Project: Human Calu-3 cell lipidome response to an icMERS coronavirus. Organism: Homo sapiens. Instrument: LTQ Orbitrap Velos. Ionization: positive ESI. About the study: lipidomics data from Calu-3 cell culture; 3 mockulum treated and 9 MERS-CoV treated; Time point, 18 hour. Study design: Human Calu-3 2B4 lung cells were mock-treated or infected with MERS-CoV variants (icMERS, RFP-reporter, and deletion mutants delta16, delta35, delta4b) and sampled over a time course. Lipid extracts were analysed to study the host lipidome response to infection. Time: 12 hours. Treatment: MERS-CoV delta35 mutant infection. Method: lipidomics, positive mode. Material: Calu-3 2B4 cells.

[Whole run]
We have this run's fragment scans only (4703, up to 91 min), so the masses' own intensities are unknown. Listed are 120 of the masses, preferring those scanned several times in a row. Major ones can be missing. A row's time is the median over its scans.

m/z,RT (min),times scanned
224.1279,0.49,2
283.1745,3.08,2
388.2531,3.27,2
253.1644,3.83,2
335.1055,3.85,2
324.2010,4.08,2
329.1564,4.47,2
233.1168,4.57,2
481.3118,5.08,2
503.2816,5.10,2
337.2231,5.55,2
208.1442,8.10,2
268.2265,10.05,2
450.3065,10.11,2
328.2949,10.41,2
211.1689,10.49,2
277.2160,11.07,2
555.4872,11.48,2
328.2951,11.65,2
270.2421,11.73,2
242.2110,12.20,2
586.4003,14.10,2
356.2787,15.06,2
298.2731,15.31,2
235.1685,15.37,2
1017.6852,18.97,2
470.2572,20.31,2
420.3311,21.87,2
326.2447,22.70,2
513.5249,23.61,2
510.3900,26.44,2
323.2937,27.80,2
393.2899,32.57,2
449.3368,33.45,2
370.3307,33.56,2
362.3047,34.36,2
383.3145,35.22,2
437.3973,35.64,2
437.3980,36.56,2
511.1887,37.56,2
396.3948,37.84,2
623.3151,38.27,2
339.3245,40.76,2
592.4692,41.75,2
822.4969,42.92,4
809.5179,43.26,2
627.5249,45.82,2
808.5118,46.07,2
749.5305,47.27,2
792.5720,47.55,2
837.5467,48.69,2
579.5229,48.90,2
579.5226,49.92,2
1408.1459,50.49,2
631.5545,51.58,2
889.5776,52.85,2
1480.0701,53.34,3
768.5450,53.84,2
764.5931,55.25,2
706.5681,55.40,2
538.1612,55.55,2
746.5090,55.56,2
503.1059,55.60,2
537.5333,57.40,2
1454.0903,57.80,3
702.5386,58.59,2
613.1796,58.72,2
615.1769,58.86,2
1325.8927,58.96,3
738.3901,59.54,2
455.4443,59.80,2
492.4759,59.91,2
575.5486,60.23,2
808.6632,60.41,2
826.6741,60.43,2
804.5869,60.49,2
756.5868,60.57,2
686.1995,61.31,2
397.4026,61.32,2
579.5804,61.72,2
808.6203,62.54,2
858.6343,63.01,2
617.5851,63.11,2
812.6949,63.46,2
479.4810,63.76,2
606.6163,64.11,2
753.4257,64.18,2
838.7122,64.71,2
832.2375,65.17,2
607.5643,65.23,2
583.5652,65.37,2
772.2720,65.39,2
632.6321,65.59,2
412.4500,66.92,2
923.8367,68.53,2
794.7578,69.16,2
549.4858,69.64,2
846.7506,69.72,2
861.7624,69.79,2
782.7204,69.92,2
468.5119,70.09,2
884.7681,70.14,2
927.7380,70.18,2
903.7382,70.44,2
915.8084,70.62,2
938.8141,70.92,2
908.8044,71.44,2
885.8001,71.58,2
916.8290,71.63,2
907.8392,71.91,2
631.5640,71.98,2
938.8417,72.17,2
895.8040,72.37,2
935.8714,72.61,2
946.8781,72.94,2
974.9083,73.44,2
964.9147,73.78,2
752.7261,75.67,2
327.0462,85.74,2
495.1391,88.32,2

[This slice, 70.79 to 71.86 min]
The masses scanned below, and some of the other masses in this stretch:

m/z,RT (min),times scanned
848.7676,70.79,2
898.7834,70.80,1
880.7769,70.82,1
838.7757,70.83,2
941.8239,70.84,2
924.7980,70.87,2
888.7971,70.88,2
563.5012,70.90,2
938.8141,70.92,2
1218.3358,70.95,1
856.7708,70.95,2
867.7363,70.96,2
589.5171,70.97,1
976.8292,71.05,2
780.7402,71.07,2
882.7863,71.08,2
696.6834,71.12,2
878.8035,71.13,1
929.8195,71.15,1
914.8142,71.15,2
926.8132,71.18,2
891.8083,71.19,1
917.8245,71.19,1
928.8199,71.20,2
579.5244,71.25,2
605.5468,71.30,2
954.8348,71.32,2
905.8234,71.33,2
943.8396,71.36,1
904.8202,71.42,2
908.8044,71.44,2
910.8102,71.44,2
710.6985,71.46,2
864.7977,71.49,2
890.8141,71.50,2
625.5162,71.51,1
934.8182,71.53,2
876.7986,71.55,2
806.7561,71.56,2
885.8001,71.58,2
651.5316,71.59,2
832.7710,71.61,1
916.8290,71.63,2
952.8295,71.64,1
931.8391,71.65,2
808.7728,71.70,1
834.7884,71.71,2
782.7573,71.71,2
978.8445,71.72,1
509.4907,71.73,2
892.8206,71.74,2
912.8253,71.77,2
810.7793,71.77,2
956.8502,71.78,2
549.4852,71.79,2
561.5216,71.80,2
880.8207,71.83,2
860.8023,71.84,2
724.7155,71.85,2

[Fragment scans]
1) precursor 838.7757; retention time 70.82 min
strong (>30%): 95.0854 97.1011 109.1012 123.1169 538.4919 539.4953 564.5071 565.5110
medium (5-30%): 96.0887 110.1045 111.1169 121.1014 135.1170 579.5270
Low-mass fragments fit 135.1170 C10H15+, 123.1169 C9H15+, 121.1014 C9H13+, 111.1169 C8H15+, 109.1012 C8H13+, 97.1011 C7H13+, 95.0854 C7H11+.

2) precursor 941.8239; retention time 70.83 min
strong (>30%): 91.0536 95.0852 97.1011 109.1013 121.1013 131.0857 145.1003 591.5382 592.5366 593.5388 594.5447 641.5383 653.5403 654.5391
Ion formula probably C59H109N2O6+. This ion alone may not settle the call.
Peak formulas, by exact mass:
653.5403: C42H71NO4+•
641.5383: C41H71NO4+•
594.5447: C37H72NO4+
591.5382: C41H69NO+•
131.0857: C10H11+
121.1013: C9H13+
109.1013: C8H13+
97.1011: C7H13+
95.0852: C7H11+
91.0536: C7H7+

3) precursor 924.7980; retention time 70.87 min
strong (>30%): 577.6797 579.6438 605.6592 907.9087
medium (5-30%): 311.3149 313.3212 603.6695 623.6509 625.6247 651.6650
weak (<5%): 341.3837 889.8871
Ion formula probably C59H106NO6+.
Peak formulas, by exact mass:
651.6650: C43H87O3+
623.6509: C45H83+
605.6592: C42H85O+
579.6438: C40H83O+

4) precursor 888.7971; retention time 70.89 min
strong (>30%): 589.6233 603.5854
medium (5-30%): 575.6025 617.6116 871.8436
Ion formula probably C56H106NO6+. A better scan would help confirm this.

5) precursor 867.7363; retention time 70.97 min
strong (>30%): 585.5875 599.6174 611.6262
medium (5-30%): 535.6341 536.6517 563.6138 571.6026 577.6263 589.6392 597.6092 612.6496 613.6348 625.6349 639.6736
The ion is C54H100NaO6+. A better scan would help confirm this.

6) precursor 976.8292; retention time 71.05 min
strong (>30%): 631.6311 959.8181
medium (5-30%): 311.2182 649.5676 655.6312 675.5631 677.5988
Ion formula probably C63H110NO6+. A better scan would help confirm this.

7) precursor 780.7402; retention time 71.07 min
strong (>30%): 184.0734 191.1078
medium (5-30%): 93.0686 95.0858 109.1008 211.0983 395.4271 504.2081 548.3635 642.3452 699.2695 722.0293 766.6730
Low-mass fragments fit 109.1008 C8H13+, 95.0858 C7H11+.

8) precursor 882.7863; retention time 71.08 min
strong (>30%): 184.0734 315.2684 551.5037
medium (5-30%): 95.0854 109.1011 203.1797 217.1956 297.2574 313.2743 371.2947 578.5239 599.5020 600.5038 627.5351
Low-mass fragments fit 109.1011 C8H13+, 95.0854 C7H11+.

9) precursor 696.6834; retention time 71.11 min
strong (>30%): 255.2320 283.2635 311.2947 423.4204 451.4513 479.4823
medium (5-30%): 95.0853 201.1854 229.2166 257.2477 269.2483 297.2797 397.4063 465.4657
Tentatively dinonadecan-9-yl hexanedioate, CCCCCCCCCCC(CCCCCCCC)OC(=O)CCCCC(=O)OC(CCCCCCCC)CCCCCCCCCC or a related isomer (C44H86O4, [M+NH4]+).
Peak formulas, by exact mass:
479.4823: C32H63O2+
465.4657: C31H61O2+
451.4513: C30H59O2+
423.4204: C28H55O2+
311.2947: C20H39O2+
297.2797: C19H37O2+
283.2635: C18H35O2+
269.2483: C17H33O2+
257.2477: C16H33O2+
255.2320: C16H31O2+
229.2166: C14H29O2+
201.1854: C12H25O2+
95.0853: C7H11+

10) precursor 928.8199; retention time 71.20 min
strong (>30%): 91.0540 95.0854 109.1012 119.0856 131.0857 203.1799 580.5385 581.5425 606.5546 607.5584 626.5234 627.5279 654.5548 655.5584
The ion is C59H108NO6+. What was isolated is the M+2 isotope of that ion.

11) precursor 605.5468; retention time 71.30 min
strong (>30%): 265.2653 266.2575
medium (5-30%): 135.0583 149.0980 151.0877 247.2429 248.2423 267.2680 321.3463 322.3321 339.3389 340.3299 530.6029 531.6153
The ion is C39H73O4+. A better scan would help confirm this.

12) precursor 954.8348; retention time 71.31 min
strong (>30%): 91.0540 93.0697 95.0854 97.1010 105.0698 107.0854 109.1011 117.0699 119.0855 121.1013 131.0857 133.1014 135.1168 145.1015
Ion formula probably C61H110NO6+. What was isolated is the M+2 isotope of that ion.

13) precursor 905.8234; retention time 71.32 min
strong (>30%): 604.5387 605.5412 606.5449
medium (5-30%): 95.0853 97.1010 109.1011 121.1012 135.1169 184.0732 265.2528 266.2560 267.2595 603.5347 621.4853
Low-mass fragments fit 135.1169 C10H15+, 121.1012 C9H13+, 109.1011 C8H13+, 97.1010 C7H13+, 95.0853 C7H11+.

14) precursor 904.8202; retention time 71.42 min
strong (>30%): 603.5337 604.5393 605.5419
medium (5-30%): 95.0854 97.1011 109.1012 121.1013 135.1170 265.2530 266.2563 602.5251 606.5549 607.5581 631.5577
Ion formula probably C57H108NO6+. What was isolated is the M+2 isotope of that ion.

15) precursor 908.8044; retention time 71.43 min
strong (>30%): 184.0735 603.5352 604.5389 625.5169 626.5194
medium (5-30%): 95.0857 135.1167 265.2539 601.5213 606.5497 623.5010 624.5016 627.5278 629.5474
Low-mass fragments fit 135.1167 C10H15+, 95.0857 C7H11+.

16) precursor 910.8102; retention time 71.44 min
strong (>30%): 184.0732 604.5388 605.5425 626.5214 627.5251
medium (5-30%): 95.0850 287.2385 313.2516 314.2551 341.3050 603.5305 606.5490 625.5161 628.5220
Low-mass fragments fit 95.0850 C7H11+.

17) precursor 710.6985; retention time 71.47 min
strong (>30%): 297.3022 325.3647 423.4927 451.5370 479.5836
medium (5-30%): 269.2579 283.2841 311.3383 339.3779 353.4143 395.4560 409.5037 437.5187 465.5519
Ion formula probably C45H92NO4+. A better scan would help confirm this.

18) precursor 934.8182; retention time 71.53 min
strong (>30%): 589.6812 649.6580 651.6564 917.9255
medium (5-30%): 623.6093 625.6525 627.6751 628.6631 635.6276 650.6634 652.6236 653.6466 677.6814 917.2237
Ion formula probably C61H108NO5+. A better scan would help confirm this.

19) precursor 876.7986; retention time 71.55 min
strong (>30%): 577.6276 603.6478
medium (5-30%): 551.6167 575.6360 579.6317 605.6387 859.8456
Ion formula probably C55H106NO6+.
Peak formulas, by exact mass:
577.6276: C40H81O+

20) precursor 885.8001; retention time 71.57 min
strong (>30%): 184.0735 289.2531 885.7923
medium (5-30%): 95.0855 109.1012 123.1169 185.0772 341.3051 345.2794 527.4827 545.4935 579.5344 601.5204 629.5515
Low-mass fragments fit 123.1169 C9H15+, 109.1012 C8H13+, 95.0855 C7H11+.

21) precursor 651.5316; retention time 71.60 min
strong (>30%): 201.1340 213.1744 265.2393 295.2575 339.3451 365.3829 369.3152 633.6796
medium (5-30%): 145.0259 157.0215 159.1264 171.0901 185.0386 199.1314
The ion is C43H71O4+. A better scan would help confirm this.

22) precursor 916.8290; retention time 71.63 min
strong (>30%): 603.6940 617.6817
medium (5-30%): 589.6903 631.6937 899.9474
Ion formula probably C58H110NO6+.

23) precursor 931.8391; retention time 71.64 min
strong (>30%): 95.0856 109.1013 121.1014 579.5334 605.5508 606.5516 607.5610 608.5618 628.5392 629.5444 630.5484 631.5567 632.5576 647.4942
Ion formula probably C58H111N2O6+. This ion alone may not settle the call.
Peak formulas, by exact mass:
631.5567: C40H73NO4+•
630.5484: C40H72NO4+
629.5444: C36H73N2O6+
608.5618: C38H74NO4+
605.5508: C39H73O4+
579.5334: C37H71O4+
121.1014: C9H13+
109.1013: C8H13+
95.0856: C7H11+

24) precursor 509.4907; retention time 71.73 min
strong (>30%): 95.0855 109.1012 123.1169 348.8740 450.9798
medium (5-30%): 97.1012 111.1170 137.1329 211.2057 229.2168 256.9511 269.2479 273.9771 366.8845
Ion formula probably C33H65O3+. A better scan would help confirm this.
Peak formulas, by exact mass:
269.2479: C17H33O2+
229.2168: C14H29O2+
211.2057: C14H27O+
137.1329: C10H17+
123.1169: C9H15+
111.1170: C8H15+
109.1012: C8H13+
97.1012: C7H13+
95.0855: C7H11+

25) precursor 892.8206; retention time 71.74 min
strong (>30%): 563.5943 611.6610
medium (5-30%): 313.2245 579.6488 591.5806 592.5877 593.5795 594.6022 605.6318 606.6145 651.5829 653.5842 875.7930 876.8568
Ion formula probably C56H108NO6+. What was isolated is the M+2 isotope of that ion.

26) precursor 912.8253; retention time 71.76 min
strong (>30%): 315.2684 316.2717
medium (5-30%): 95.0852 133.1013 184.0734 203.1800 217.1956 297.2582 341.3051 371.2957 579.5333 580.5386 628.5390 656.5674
Low-mass fragments fit 133.1013 C10H13+, 95.0852 C7H11+.

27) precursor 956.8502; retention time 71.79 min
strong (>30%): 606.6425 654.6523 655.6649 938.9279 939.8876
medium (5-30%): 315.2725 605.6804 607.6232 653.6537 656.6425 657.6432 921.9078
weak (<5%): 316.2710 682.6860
Ion formula probably C61H112NO6+. What was isolated is the M+2 isotope of that ion.

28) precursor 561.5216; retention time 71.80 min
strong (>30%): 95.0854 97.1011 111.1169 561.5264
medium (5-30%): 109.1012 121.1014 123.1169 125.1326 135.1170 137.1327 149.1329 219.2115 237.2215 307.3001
Formula candidates: C37H69O3+ 0.85. Under C37H69O3+: fragment formulas: 307.3001 C21H39O+, 237.2215 C16H29O+, 219.2115 C16H27+, 149.1329 C11H17+, 137.1327 C10H17+, 135.1170 C10H15+, 125.1326 C9H17+, 123.1169 C9H15+, 121.1014 C9H13+, 111.1169 C8H15+, 109.1012 C8H13+, 97.1011 C7H13+, 95.0854 C7H11+.

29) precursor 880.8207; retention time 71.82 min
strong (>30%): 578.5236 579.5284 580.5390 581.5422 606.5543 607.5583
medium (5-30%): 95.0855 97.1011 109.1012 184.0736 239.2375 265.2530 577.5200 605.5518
Ion formula probably C55H108NO6+. What was isolated is the M+2 isotope of that ion.

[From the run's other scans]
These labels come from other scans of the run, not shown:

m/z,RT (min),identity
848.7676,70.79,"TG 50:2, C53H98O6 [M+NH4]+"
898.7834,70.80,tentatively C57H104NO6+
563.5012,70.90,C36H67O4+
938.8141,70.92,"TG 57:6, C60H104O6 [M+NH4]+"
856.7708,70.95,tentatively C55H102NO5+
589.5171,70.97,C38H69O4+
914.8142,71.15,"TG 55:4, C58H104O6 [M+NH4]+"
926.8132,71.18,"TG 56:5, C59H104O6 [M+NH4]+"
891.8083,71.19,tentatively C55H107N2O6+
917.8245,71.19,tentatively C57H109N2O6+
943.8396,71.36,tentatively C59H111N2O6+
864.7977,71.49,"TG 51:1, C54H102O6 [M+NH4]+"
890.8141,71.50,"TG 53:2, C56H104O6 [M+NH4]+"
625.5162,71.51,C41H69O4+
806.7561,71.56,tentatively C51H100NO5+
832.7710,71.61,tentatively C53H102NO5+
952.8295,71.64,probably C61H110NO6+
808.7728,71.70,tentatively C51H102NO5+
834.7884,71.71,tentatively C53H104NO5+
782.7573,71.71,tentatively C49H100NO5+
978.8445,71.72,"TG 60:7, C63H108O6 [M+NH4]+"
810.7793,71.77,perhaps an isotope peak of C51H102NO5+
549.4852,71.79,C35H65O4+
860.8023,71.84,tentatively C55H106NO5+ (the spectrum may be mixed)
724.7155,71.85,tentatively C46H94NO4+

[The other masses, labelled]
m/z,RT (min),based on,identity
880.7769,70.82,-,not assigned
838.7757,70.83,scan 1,not assigned
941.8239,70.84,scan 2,tentatively C59H109N2O6+
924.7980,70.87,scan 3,tentatively C59H106NO6+
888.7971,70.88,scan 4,tentatively C56H106NO6+
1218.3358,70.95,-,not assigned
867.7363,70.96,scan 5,probably C54H100NaO6+
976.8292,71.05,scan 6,tentatively C63H110NO6+
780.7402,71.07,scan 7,not assigned
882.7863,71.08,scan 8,not assigned
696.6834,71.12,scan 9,"tentatively dinonadecan-9-yl hexanedioate or an isomer, C44H86O4 [M+NH4]+"
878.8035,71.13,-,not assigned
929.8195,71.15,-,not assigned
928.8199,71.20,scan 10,perhaps an isotope peak of C59H108NO6+
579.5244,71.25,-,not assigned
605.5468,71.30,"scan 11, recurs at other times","probably C39H73O4+ (perhaps background, or a peak's tail)"
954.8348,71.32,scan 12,perhaps an isotope peak of C61H110NO6+
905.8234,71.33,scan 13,not assigned
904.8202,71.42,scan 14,perhaps an isotope peak of C57H108NO6+
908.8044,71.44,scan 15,not assigned
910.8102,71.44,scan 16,not assigned
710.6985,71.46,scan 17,tentatively C45H92NO4+
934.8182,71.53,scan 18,tentatively C61H108NO5+
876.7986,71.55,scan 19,tentatively C55H106NO6+
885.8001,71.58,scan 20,not assigned
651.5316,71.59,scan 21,probably C43H71O4+
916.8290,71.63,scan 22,tentatively C58H110NO6+
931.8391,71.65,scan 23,tentatively C58H111N2O6+
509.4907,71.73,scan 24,tentatively C33H65O3+
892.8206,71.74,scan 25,perhaps an isotope peak of C56H108NO6+
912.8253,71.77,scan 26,not assigned
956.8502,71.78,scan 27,perhaps an isotope peak of C61H112NO6+
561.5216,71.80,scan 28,not assigned
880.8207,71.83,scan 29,perhaps an isotope peak of C55H108NO6+